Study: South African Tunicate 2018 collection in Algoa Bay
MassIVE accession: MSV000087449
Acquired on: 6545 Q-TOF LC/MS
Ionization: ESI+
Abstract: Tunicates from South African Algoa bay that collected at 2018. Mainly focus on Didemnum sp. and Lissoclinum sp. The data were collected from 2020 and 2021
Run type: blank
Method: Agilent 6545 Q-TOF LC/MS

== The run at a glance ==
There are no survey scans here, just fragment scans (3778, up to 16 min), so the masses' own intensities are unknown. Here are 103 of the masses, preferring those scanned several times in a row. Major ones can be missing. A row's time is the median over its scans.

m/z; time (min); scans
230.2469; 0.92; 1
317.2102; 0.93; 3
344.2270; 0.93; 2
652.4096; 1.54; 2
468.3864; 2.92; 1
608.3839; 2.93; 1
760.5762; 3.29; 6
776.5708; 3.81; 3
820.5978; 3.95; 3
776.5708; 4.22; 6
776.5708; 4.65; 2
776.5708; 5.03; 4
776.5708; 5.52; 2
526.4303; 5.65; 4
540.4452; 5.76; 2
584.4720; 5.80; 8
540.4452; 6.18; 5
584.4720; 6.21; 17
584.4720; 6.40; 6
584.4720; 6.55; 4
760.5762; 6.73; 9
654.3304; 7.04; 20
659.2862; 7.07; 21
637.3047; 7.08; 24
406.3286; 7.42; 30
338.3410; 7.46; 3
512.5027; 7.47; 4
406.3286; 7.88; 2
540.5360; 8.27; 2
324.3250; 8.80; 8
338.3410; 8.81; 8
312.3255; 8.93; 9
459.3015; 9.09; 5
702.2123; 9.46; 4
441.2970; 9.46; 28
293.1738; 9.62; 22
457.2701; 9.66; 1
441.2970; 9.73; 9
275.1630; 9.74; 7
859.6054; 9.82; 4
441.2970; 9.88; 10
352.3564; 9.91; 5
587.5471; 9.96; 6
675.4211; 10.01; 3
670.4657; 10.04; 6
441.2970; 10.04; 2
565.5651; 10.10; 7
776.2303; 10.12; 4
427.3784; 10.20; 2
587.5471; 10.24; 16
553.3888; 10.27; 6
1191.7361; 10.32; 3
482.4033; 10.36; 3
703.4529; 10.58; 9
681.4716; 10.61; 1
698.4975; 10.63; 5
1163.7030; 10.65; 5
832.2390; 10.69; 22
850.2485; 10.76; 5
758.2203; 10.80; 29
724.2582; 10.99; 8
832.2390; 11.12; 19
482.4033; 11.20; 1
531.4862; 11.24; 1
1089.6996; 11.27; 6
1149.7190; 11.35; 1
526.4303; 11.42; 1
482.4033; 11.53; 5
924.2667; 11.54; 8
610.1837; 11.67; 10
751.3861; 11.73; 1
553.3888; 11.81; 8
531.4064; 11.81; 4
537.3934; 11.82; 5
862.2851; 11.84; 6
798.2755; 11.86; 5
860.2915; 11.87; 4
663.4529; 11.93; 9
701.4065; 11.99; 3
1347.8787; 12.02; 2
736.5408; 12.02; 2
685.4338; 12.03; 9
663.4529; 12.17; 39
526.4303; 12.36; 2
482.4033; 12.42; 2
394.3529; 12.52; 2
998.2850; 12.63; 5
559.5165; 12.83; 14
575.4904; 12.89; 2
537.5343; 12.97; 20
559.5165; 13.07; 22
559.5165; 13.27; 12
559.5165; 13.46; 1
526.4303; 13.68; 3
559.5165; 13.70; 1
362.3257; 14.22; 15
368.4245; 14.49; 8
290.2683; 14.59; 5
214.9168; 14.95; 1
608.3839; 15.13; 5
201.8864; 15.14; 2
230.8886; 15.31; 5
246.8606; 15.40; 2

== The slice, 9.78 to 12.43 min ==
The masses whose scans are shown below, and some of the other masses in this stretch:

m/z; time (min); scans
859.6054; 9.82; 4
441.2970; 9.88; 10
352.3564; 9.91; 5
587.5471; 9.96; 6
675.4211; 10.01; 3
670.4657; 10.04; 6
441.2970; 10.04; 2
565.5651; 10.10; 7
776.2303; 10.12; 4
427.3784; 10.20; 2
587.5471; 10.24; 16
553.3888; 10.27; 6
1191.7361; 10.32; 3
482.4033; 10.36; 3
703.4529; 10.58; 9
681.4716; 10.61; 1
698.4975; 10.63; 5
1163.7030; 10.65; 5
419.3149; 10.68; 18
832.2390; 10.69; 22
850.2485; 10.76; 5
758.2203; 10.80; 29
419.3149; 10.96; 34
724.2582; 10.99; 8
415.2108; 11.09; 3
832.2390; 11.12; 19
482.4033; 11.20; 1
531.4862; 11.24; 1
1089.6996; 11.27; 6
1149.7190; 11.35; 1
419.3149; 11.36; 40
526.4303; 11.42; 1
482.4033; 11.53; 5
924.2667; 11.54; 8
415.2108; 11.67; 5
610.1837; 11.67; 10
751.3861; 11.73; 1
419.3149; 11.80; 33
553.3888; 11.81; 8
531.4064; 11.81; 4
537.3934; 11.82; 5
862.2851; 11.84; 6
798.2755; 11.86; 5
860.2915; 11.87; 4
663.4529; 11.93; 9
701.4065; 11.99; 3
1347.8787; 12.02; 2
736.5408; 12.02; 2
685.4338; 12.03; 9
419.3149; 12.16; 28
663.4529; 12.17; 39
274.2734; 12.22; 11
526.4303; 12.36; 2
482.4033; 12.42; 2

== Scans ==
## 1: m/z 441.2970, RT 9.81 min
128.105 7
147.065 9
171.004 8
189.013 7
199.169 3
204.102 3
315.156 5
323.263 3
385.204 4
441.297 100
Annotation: [M+Na]+ of C26H42O4; a weak lead is Diisononyl phthalate, CC(C)CCCCCCOC(=O)c1ccccc1C(=O)OCCCCCCC(C)C or something close to it.

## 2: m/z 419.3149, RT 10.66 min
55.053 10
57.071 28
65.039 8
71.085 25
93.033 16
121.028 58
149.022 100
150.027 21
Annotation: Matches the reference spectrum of Diisononyl phthalate. Formula C26H42O4, ion [M+H]+, structure CC(C)CCCCCCOC(=O)c1ccccc1C(=O)OCCCCCCC(C)C. Regioisomers cannot be ruled out by MS2.
Peak formulas, by exact mass:
57.071: C4H9+
65.039: C5H5+
71.085: C5H11+
93.033: C6H5O+
121.028: C7H5O2+

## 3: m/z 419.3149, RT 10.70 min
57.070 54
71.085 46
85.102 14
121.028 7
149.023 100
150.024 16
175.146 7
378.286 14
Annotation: [M+H]+, C26H42O4, CC(C)CCCCCCOC(=O)c1ccccc1C(=O)OCCCCCCC(C)C, Diisononyl phthalate [level 2] Alternative with the same formula: Maxacalcitol (C=C1C(=CC=C2CCCC3(C)C2CCC3C(C)OCCC(C)(C)O)CC(O)CC1O).
Peak formulas, by exact mass:
57.070: C4H9+
71.085: C5H11+
85.102: C6H13+
121.028: C7H5O2+
149.023: C8H5O3+

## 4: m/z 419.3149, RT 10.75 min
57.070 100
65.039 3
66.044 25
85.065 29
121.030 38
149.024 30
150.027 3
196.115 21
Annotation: Ion C26H43O4+, likely [M+H]+ of C26H42O4; structure open. Confidence 0.93. Likely class: Benzene and substituted derivatives.
Peak formulas, by exact mass:
57.070: C4H9+
85.065: C5H9O+
149.024: C8H5O3+
Possible structures for C26H42O4 [M+H]+ (probability):
Diisononyl phthalate, CC(C)CCCCCCOC(=O)c1ccccc1C(=O)OCCCCCCC(C)C 25%
Bis(3,5,5-trimethylhexyl) phthalate, CC(CCOC(=O)c1ccccc1C(=O)OCCC(C)CC(C)(C)C)CC(C)(C)C 9%
CC(C)CCCCCCCCOC(=O)c1ccccc1C(=O)OCCCCC(C)C 9%
CC(C)CCCCCCCOC(=O)c1ccccc1C(=O)OCCCCCC(C)C 7%
Octyl decyl phthalate, CCCCCCCCCCOC(=O)c1ccccc1C(=O)OCCCCCCCC 5%
other 45%

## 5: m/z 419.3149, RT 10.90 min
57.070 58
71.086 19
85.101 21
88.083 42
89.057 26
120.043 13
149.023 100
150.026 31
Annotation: Ion C26H43O4+, likely [M+H]+ of C26H42O4; structure open. Confidence 0.95. Likely class: Benzene and substituted derivatives.
Peak formulas, by exact mass:
57.070: C4H9+
71.086: C5H11+
85.101: C6H13+
149.023: C8H5O3+
Possible structures for C26H42O4 [M+H]+ (probability):
Maxacalcitol, C=C1C(=CC=C2CCCC3(C)C2CCC3C(C)OCCC(C)(C)O)CC(O)CC1O 29%
Diisononyl phthalate, CC(C)CCCCCCOC(=O)c1ccccc1C(=O)OCCCCCCC(C)C 14%
Octyl decyl phthalate, CCCCCCCCCCOC(=O)c1ccccc1C(=O)OCCCCCCCC 4%
bis(4,5,5-trimethylhexyl) benzene-1,2-dicarboxylate, CC(CCCOC(=O)c1ccccc1C(=O)OCCCC(C)C(C)(C)C)C(C)(C)C 4%
2-(16-methylheptadecoxycarbonyl)benzoic acid, CC(C)CCCCCCCCCCCCCCCOC(=O)c1ccccc1C(=O)O 3%
other 46%

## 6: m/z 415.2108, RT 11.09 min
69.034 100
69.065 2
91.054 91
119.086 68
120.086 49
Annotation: Composition C24H31O6+; not identified further. Confidence 0.92.
Peak formulas, by exact mass:
69.034: C4H5O+
91.054: C7H7+
119.086: C9H11+
Possible structures for C24H32O7 [M+H-H2O]+ (probability):
Schizandrin, COc1cc2c(c(OC)c1OC)-c1c(cc(OC)c(OC)c1OC)CC(C)(O)C(C)C2 26%
C=C1C(=O)C23C(OC(=O)C=CC)C1CCC2C12COC3(O)C(O)C1C(C)(C)CCC2O 4%
other 70%

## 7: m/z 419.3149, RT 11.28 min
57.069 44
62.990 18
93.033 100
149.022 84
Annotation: Composition C26H43O4+; not identified further. Confidence 1.00. Likely class: Benzene and substituted derivatives.
Peak formulas, by exact mass:
57.069: C4H9+
93.033: C6H5O+
149.022: C8H5O3+
Possible structures for C26H42O4 [M+H]+ (probability):
Diisononyl phthalate, CC(C)CCCCCCOC(=O)c1ccccc1C(=O)OCCCCCCC(C)C 13%
Octyl decyl phthalate, CCCCCCCCCCOC(=O)c1ccccc1C(=O)OCCCCCCCC 4%
bis(3-ethylheptan-2-yl) benzene-1,2-dicarboxylate, CCCCC(CC)C(C)OC(=O)c1ccccc1C(=O)OC(C)C(CC)CCCC 4%
CCCCCCC(CCC)COC(=O)c1ccccc1C(=O)OCCC(CC)CC 3%
other 76%

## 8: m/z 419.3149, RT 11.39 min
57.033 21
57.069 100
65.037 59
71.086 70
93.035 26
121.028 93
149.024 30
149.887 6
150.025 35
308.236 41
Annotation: Formula C26H42O4, ion [M+H]+. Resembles Diisononyl phthalate (CC(C)CCCCCCOC(=O)c1ccccc1C(=O)OCCCCCCC(C)C) but not peak for peak; possibly an isomer.
Peak formulas, by exact mass:
57.069: C4H9+
71.086: C5H11+
121.028: C7H5O2+
149.024: C8H5O3+

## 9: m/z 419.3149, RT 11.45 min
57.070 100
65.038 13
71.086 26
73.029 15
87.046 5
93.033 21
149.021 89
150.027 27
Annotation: Diisononyl phthalate, C26H42O4, [M+H]+, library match (level 2). SMILES CC(C)CCCCCCOC(=O)c1ccccc1C(=O)OCCCCCCC(C)C Isomers are not excluded. Belongs to Benzenoids / Benzene and substituted derivatives.
Peak formulas, by exact mass:
57.070: C4H9+
65.038: C5H5+
71.086: C5H11+
93.033: C6H5O+

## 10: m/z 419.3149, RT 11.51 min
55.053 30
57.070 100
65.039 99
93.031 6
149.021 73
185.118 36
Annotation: Ion C26H43O4+, likely [M+H]+ of C26H42O4; structure open. Confidence 0.92. Likely class: Benzene and substituted derivatives.
Peak formulas, by exact mass:
57.070: C4H9+
65.039: C5H5+
185.118: C10H17O3+
Possible structures for C26H42O4 [M+H]+ (probability):
Diisononyl phthalate, CC(C)CCCCCCOC(=O)c1ccccc1C(=O)OCCCCCCC(C)C 25%
Bis(3,5,5-trimethylhexyl) phthalate, CC(CCOC(=O)c1ccccc1C(=O)OCCC(C)CC(C)(C)C)CC(C)(C)C 9%
CC(C)CCCCCCCCOC(=O)c1ccccc1C(=O)OCCCCC(C)C 9%
CC(C)CCCCCCCOC(=O)c1ccccc1C(=O)OCCCCCC(C)C 7%
Octyl decyl phthalate, CCCCCCCCCCOC(=O)c1ccccc1C(=O)OCCCCCCCC 5%
other 45%

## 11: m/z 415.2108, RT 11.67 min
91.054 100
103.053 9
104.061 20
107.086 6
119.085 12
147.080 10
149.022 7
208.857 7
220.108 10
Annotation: Composition C24H31O6+; not identified further. Confidence 0.95.
Peak formulas, by exact mass:
91.054: C7H7+
104.061: C8H8+•
107.086: C8H11+
119.085: C9H11+
147.080: C10H11O+
Possible structures (probability):
Schizandrin, COc1cc2c(c(OC)c1OC)-c1c(cc(OC)c(OC)c1OC)CC(C)(O)C(C)C2 as [M+H-H2O]+ 29%
C=CCOC1C(OC)OC(CO)C(OCc2ccccc2)C1OCc1ccccc1 as [M+H]+ 4%
other 67%

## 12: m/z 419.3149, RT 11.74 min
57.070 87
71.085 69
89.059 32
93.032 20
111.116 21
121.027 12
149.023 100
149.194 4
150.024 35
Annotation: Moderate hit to Diisononyl phthalate, CC(C)CCCCCCOC(=O)c1ccccc1C(=O)OCCCCCCC(C)C; C26H42O4 as [M+H]+. The formula is firmer than the structure. (Benzenoids > Benzene and substituted derivatives).
Peak formulas, by exact mass:
57.070: C4H9+
71.085: C5H11+
149.023: C8H5O3+

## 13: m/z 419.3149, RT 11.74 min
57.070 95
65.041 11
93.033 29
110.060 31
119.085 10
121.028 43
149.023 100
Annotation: Diisononyl phthalate, C26H42O4, [M+H]+, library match (level 2). SMILES CC(C)CCCCCCOC(=O)c1ccccc1C(=O)OCCCCCCC(C)C A positional isomer or stereoisomer could give the same spectrum.
Peak formulas, by exact mass:
57.070: C4H9+
93.033: C6H5O+
121.028: C7H5O2+
149.023: C8H5O3+

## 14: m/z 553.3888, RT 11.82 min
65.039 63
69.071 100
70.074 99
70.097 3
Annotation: Tentative composition C30H58NaO5S+. This scan alone may not settle the call. Confidence 0.69.
Peak formulas, by exact mass:
65.039: C5H5+
69.071: C5H9+
Possible structures for C30H58O5S [M+Na]+ (probability):
Didodecyl 3,3'-sulphinylbispropionate, CCCCCCCCCCCCOC(=O)CC[S+]([O-])CCC(=O)OCCCCCCCCCCCC 24%
other 76%

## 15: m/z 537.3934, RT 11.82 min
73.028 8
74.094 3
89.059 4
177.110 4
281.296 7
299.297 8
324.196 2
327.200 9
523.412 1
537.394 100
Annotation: Tentative composition C35H53O4+. This scan alone may not settle the call.

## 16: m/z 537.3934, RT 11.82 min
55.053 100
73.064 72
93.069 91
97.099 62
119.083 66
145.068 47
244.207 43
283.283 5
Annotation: Tentative composition C35H53O4+. This scan alone may not settle the call.

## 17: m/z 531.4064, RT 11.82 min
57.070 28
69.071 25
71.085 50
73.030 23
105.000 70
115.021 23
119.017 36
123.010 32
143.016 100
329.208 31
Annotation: Ion C30H59O5S+, likely [M+H]+ of C30H58O5S; structure open. This scan alone may not settle the call. Confidence 0.82.
Peak formulas, by exact mass:
57.070: C4H9+
69.071: C5H9+
71.085: C5H11+
105.000: C3H5O2S+
115.021: C5H7OS+
119.017: C4H7O2S+
123.010: C3H7O3S+
143.016: C6H7O2S+
Possible structures for C30H58O5S [M+H]+ (probability):
Didodecyl 3,3'-sulphinylbispropionate, CCCCCCCCCCCCOC(=O)CC[S+]([O-])CCC(=O)OCCCCCCCCCCCC 17%
CCCCCCCCCCCCOC(=O)CCSCCC(=O)OCCCCCCC(O)CCCCC 8%
other 75%

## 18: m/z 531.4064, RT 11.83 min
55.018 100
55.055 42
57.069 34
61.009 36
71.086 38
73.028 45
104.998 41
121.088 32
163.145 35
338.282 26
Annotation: [M+H]+ of C30H58O5S; probably Didodecyl 3,3'-sulphinylbispropionate, CCCCCCCCCCCCOC(=O)CC[S+]([O-])CCC(=O)OCCCCCCCCCCCC or a near isomer. Confidence 0.72.
Peak formulas, by exact mass:
55.018: C3H3O+
55.055: C4H7+
57.069: C4H9+
71.086: C5H11+
73.028: C3H5O2+

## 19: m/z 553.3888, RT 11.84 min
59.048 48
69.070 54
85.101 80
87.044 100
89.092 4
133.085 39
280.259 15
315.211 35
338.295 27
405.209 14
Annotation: Appears at about the same time as scan 18, and the two masses fit one molecule, C30H58O5S, as [M+H]+ there and [M+Na]+ here. [M+Na]+ of C30H58O5S; a weak lead is Didodecyl 3,3'-sulphinylbispropionate, CCCCCCCCCCCCOC(=O)CC[S+]([O-])CCC(=O)OCCCCCCCCCCCC or something close to it. Another ion of the same compound would help confirm this. Confidence 0.66.
Peak formulas, by exact mass:
59.048: C3H7O+
69.070: C5H9+
85.101: C6H13+
87.044: C4H7O2+

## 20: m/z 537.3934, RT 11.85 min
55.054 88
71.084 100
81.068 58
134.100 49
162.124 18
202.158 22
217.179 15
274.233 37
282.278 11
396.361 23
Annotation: Tentative composition C35H53O4+.

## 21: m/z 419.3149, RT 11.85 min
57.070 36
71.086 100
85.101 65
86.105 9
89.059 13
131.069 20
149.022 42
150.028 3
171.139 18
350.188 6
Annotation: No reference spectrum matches. No confident formula. By mass alone: 89.059 C4H9O2+, 85.101 C6H13+, 71.086 C5H11+, 57.070 C4H9+.

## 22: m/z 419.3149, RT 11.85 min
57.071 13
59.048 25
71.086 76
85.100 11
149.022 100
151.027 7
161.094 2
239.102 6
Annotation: Composition C26H43O4+; not identified further. This scan alone may not settle the call.

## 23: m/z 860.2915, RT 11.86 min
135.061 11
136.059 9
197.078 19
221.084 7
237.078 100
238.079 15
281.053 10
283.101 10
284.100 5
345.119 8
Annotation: Tentative composition C48H46NO14+. Confidence 0.57.
Peak formulas, by exact mass:
237.078: C15H11NO2+•
281.053: C12H11NO7+•
283.101: C10H19O9+
345.119: C15H21O9+

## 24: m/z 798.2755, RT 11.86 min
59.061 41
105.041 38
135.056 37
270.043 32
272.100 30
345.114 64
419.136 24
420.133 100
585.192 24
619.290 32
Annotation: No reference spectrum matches. No confident formula. By mass alone: 59.061 C2H7N2+.

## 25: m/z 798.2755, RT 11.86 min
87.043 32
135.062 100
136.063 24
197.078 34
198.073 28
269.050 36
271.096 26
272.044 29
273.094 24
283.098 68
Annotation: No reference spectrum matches. No confident formula. By mass alone: 87.043 C4H7O2+.

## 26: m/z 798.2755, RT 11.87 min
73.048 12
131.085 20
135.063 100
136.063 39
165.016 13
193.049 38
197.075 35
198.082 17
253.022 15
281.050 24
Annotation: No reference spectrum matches. No confident formula. By mass alone: 131.085 C10H11+.

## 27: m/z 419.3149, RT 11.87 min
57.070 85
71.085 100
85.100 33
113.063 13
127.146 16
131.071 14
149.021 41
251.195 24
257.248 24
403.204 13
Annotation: Ion C26H43O4+, likely [M+H]+ of C26H42O4; structure open. Confidence 0.77. Likely class: Benzene and substituted derivatives. This scan alone may not settle the call.
Peak formulas, by exact mass:
57.070: C4H9+
71.085: C5H11+
131.071: C6H11O3+
257.248: C16H33O2+
Possible structures for C26H42O4 [M+H]+ (probability):
Diisononyl phthalate, CC(C)CCCCCCOC(=O)c1ccccc1C(=O)OCCCCCCC(C)C 27%
Octyl decyl phthalate, CCCCCCCCCCOC(=O)c1ccccc1C(=O)OCCCCCCCC 4%
Dinonyl phthalate, CCCCCCCCCOC(=O)c1ccccc1C(=O)OCCCCCCCCC 3%
other 66%

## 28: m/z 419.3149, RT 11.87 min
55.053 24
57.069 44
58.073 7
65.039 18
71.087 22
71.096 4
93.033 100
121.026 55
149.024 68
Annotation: Ion C26H43O4+, likely [M+H]+ of C26H42O4; structure open. This scan alone may not settle the call. Confidence 0.93.
Peak formulas, by exact mass:
55.053: C4H7+
65.039: C5H5+
93.033: C6H5O+
149.024: C8H5O3+

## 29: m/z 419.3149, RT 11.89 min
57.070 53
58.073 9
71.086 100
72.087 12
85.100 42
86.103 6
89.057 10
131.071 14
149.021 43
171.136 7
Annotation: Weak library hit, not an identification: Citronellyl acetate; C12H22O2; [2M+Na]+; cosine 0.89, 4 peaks. No confident formula. By mass alone: 131.071 C6H11O3+, 85.100 C6H13+, 71.086 C5H11+, 57.070 C4H9+.

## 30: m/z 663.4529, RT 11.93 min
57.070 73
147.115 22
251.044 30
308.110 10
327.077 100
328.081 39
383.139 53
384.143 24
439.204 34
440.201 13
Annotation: Ion C42H64O4P+, likely [M+H]+ of C42H63O4P; structure open. Confidence 0.95. Likely class: Organic phosphoric acids and derivatives.
Peak formulas, by exact mass:
57.070: C4H9+
327.077: C18H16O4P+
383.139: C22H24O4P+
439.204: C26H32O4P+
Possible structures for C42H63O4P [M+H]+ (probability):
Tris(2,4-di-tert-butylphenyl)phosphate, CC(C)(C)c1ccc(OP(=O)(Oc2ccc(C(C)(C)C)cc2C(C)(C)C)Oc2ccc(C(C)(C)C)cc2C(C)(C)C)c(C(C)(C)C)c1 46%
tris[2-(2,4,4-trimethylpentan-2-yl)phenyl] phosphate, CC(C)(C)CC(C)(C)c1ccccc1OP(=O)(Oc1ccccc1C(C)(C)CC(C)(C)C)Oc1ccccc1C(C)(C)CC(C)(C)C 5%
other 49%

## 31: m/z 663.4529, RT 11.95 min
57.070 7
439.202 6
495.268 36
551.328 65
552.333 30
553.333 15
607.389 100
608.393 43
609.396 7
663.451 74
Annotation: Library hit: Tris(2,4-di-tert-butylphenyl)phosphate; C42H63O4P; [M+H]+; CC(C)(C)c1ccc(OP(=O)(Oc2ccc(C(C)(C)C)cc2C(C)(C)C)Oc2ccc(C(C)(C)C)cc2C(C)(C)C)c(C(C)(C)C)c1. Belongs to Organic acids and derivatives / Organic phosphoric acids and derivatives.
Peak formulas, by exact mass:
439.202: C26H32O4P+
495.268: C30H40O4P+
551.328: C34H48O4P+
607.389: C38H56O4P+
663.451: C42H64O4P+ precursor

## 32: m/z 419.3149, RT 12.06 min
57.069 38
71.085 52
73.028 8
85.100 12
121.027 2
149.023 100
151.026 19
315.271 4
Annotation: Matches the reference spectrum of Diisononyl phthalate. Formula C26H42O4, ion [M+H]+, structure C(CCCCCOC(=O)c1ccccc1C(=O)OCCCCCCC(C)C)C(C)C. The isomer Maxacalcitol (C=C1C(=CC=C2CCCC3(C)C2CCC3C(C)OCCC(C)(C)O)CC(O)CC1O) fits about as well. Class: Benzenoids / Benzene and substituted derivatives.
Peak formulas, by exact mass:
57.069: C4H9+
71.085: C5H11+
149.023: C8H5O3+

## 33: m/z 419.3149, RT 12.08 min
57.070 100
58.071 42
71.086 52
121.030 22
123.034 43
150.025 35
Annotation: Ion C26H43O4+, likely [M+H]+ of C26H42O4; structure open. Confidence 0.95.
Peak formulas, by exact mass:
57.070: C4H9+
71.086: C5H11+
Possible structures for C26H42O4 [M+H]+ (probability):
Diisononyl phthalate, CC(C)CCCCCCOC(=O)c1ccccc1C(=O)OCCCCCCC(C)C 49%
Bis(3,5,5-trimethylhexyl) phthalate, CC(CCOC(=O)c1ccccc1C(=O)OCCC(C)CC(C)(C)C)CC(C)(C)C 7%
CC(C)CCCCCCCOC(=O)c1ccccc1C(=O)OCCCCCC(C)C 5%
other 39%

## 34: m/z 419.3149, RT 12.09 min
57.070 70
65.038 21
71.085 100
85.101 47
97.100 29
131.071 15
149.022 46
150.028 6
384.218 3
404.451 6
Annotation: Level 2: Diisononyl phthalate | C26H42O4 | [M+H]+ | CC(C)CCCCCCOC(=O)c1ccccc1C(=O)OCCCCCCC(C)C Regioisomers cannot be ruled out by MS2. Compound class: Benzenoids / Benzene and substituted derivatives.
Peak formulas, by exact mass:
57.070: C4H9+
65.038: C5H5+
71.085: C5H11+
85.101: C6H13+

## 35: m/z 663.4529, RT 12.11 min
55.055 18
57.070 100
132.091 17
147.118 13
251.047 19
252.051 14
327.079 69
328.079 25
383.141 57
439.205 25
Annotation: Ion C42H64O4P+, likely [M+H]+ of C42H63O4P; structure open. Confidence 0.93. Likely class: Organic phosphoric acids and derivatives.
Peak formulas, by exact mass:
55.055: C4H7+
57.070: C4H9+
147.118: C11H15+
251.047: C12H12O4P+
383.141: C22H24O4P+
439.205: C26H32O4P+
Possible structures for C42H63O4P [M+H]+ (probability):
Tris(2,4-di-tert-butylphenyl)phosphate, CC(C)(C)c1ccc(OP(=O)(Oc2ccc(C(C)(C)C)cc2C(C)(C)C)Oc2ccc(C(C)(C)C)cc2C(C)(C)C)c(C(C)(C)C)c1 27%
tris[2-(2,4,4-trimethylpentan-2-yl)phenyl] phosphate, CC(C)(C)CC(C)(C)c1ccccc1OP(=O)(Oc1ccccc1C(C)(C)CC(C)(C)C)Oc1ccccc1C(C)(C)CC(C)(C)C 5%
tris[4-(2,4,4-trimethylpentan-2-yl)phenyl] phosphate, CC(C)(C)CC(C)(C)c1ccc(OP(=O)(Oc2ccc(C(C)(C)CC(C)(C)C)cc2)Oc2ccc(C(C)(C)CC(C)(C)C)cc2)cc1 3%
other 65%

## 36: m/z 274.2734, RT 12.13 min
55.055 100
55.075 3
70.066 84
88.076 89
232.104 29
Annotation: Ion C16H36NO2+, likely [M+H]+ of C16H35NO2; structure open. Confidence 0.94.
Peak formulas, by exact mass:
55.055: C4H7+
70.066: C4H8N+
88.076: C4H10NO+
Possible structures (probability):
Lauryldiethanolamine, CCCCCCCCCCCCN(CCO)CCO as [M+H]+ 32%
Palmitic acid, CCCCCCCCCCCCCCCC(=O)O as [M+NH4]+ 12%
other 56%

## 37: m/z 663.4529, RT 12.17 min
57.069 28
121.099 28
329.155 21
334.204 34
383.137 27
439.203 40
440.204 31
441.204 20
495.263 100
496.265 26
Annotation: Composition C42H64O4P+; not identified further. Confidence 0.96.
Peak formulas, by exact mass:
57.069: C4H9+
439.203: C26H32O4P+
495.263: C30H40O4P+
Possible structures for C42H63O4P [M+H]+ (probability):
Tris(2,4-di-tert-butylphenyl)phosphate, CC(C)(C)c1ccc(OP(=O)(Oc2ccc(C(C)(C)C)cc2C(C)(C)C)Oc2ccc(C(C)(C)C)cc2C(C)(C)C)c(C(C)(C)C)c1 31%
tris(2,6-ditert-butylphenyl) phosphate, CC(C)(C)c1cccc(C(C)(C)C)c1OP(=O)(Oc1c(C(C)(C)C)cccc1C(C)(C)C)Oc1c(C(C)(C)C)cccc1C(C)(C)C 5%
tris(2,3-ditert-butylphenyl) phosphate, CC(C)(C)c1cccc(OP(=O)(Oc2cccc(C(C)(C)C)c2C(C)(C)C)Oc2cccc(C(C)(C)C)c2C(C)(C)C)c1C(C)(C)C 4%
other 60%

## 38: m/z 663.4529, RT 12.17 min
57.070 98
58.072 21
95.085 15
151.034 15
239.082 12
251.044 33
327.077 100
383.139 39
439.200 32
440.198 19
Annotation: Ion C42H64O4P+, likely [M+H]+ of C42H63O4P; structure open. Confidence 0.94. Likely class: Organic phosphoric acids and derivatives.
Peak formulas, by exact mass:
57.070: C4H9+
95.085: C7H11+
239.082: C12H16O3P+
327.077: C18H16O4P+
383.139: C22H24O4P+
Possible structures for C42H63O4P [M+H]+ (probability):
Tris(2,4-di-tert-butylphenyl)phosphate, CC(C)(C)c1ccc(OP(=O)(Oc2ccc(C(C)(C)C)cc2C(C)(C)C)Oc2ccc(C(C)(C)C)cc2C(C)(C)C)c(C(C)(C)C)c1 45%
tris[2-(2,4,4-trimethylpentan-2-yl)phenyl] phosphate, CC(C)(C)CC(C)(C)c1ccccc1OP(=O)(Oc1ccccc1C(C)(C)CC(C)(C)C)Oc1ccccc1C(C)(C)CC(C)(C)C 5%
other 50%

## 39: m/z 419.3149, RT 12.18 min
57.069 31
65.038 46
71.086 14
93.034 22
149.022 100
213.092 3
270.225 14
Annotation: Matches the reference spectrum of Diisononyl phthalate. Formula C26H42O4, ion [M+H]+, structure CC(C)CCCCCCOC(=O)c1ccccc1C(=O)OCCCCCCC(C)C. Regioisomers cannot be ruled out by MS2. Compound class: Benzenoids / Benzene and substituted derivatives.
Peak formulas, by exact mass:
57.069: C4H9+
65.038: C5H5+
71.086: C5H11+
93.034: C6H5O+

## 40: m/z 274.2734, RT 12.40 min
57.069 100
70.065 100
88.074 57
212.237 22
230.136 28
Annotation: Ion C16H36NO2+, likely [M+H]+ of C16H35NO2; structure open. Confidence 0.92.
Peak formulas, by exact mass:
57.069: C4H9+
70.065: C4H8N+
212.237: C14H30N+
Possible structures (probability):
Lauryldiethanolamine, CCCCCCCCCCCCN(CCO)CCO as [M+H]+ 32%
Palmitic acid, CCCCCCCCCCCCCCCC(=O)O as [M+NH4]+ 7%
other 61%

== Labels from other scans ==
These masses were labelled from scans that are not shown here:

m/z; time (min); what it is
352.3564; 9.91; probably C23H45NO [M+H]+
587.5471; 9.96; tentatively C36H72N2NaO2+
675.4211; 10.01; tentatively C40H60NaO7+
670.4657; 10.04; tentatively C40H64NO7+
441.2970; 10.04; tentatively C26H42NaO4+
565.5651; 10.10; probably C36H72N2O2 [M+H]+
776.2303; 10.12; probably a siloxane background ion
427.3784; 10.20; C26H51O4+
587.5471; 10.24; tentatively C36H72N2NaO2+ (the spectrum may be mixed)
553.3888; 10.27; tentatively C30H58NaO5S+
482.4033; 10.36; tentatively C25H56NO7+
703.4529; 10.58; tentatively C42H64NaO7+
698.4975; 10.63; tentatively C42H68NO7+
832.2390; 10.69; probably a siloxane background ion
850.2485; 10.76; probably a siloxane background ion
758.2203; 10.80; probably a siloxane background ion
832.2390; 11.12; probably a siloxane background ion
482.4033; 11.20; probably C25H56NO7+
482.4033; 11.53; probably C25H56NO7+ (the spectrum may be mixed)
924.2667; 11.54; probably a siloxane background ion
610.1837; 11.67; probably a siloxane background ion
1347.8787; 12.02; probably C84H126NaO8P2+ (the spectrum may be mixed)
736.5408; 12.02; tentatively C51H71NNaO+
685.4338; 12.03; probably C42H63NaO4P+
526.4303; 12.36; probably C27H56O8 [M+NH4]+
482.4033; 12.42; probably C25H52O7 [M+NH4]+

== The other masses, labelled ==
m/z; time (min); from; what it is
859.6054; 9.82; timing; probably [2M+Na]+ of the molecule that gives 441.2970 (tentatively Diisononyl phthalate or an isomer), usually a lab contaminant
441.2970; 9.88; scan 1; tentatively Diisononyl phthalate or an isomer, C26H42O4 [M+Na]+, usually a lab contaminant
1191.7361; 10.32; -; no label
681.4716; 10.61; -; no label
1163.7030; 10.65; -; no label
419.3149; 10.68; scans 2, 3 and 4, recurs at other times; putatively Diisononyl phthalate or an isomer, C26H42O4 [M+H]+, usually a lab contaminant (perhaps background, or a peak's tail)
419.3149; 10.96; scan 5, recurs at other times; probably C26H42O4 [M+H]+ (perhaps background, or a peak's tail)
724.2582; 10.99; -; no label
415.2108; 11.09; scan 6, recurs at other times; C24H31O6+ (perhaps background, or a peak's tail)
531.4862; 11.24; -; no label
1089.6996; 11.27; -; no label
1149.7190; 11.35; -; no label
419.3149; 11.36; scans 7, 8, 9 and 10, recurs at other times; putatively Diisononyl phthalate or an isomer, C26H42O4 [M+H]+, usually a lab contaminant (perhaps background, or a peak's tail)
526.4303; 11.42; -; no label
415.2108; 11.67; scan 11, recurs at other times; C24H31O6+ (perhaps background, or a peak's tail)
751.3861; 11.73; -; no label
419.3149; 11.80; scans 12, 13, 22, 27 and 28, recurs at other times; putatively Diisononyl phthalate or an isomer, C26H42O4 [M+H]+, usually a lab contaminant (perhaps background, or a peak's tail)
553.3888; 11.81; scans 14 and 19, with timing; probably [M+Na]+ of the molecule that gives 531.4064 (likely Didodecyl 3,3'-sulphinylbispropionate or an isomer), usually a lab contaminant
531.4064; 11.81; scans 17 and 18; likely Didodecyl 3,3'-sulphinylbispropionate or an isomer, C30H58O5S [M+H]+, usually a lab contaminant
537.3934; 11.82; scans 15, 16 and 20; tentatively C35H53O4+
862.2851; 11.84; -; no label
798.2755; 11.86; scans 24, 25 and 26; no label
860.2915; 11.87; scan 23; tentatively C48H46NO14+
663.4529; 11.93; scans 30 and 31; putatively Tris(2,4-di-tert-butylphenyl)phosphate, C42H63O4P [M+H]+, usually a lab contaminant
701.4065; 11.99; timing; probably [M+K]+ of the molecule that gives 663.4529 (putatively Tris(2,4-di-tert-butylphenyl)phosphate), usually a lab contaminant
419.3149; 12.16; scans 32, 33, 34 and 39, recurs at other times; putatively Diisononyl phthalate or an isomer, C26H42O4 [M+H]+, usually a lab contaminant (perhaps background, or a peak's tail)
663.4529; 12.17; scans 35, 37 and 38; probably C42H63O4P [M+H]+
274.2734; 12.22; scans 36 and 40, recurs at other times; probably C16H35NO2 [M+H]+ (perhaps background, or a peak's tail)

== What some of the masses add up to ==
- At 9.88 min, 2 masses probably come from one molecule, tentatively Diisononyl phthalate or an isomer (C26H42O4), usually a lab contaminant: 441.2970 [M+Na]+ and 859.6054 [2M+Na]+.
- At 11.81 min, 2 masses probably come from one molecule, likely Didodecyl 3,3'-sulphinylbispropionate or an isomer (C30H58O5S), usually a lab contaminant: 531.4064 [M+H]+ and 553.3888 [M+Na]+.
- At 11.93 min, 2 masses probably come from one molecule, putatively Tris(2,4-di-tert-butylphenyl)phosphate (C42H63O4P), usually a lab contaminant: 663.4529 [M+H]+ and 701.4065 [M+K]+.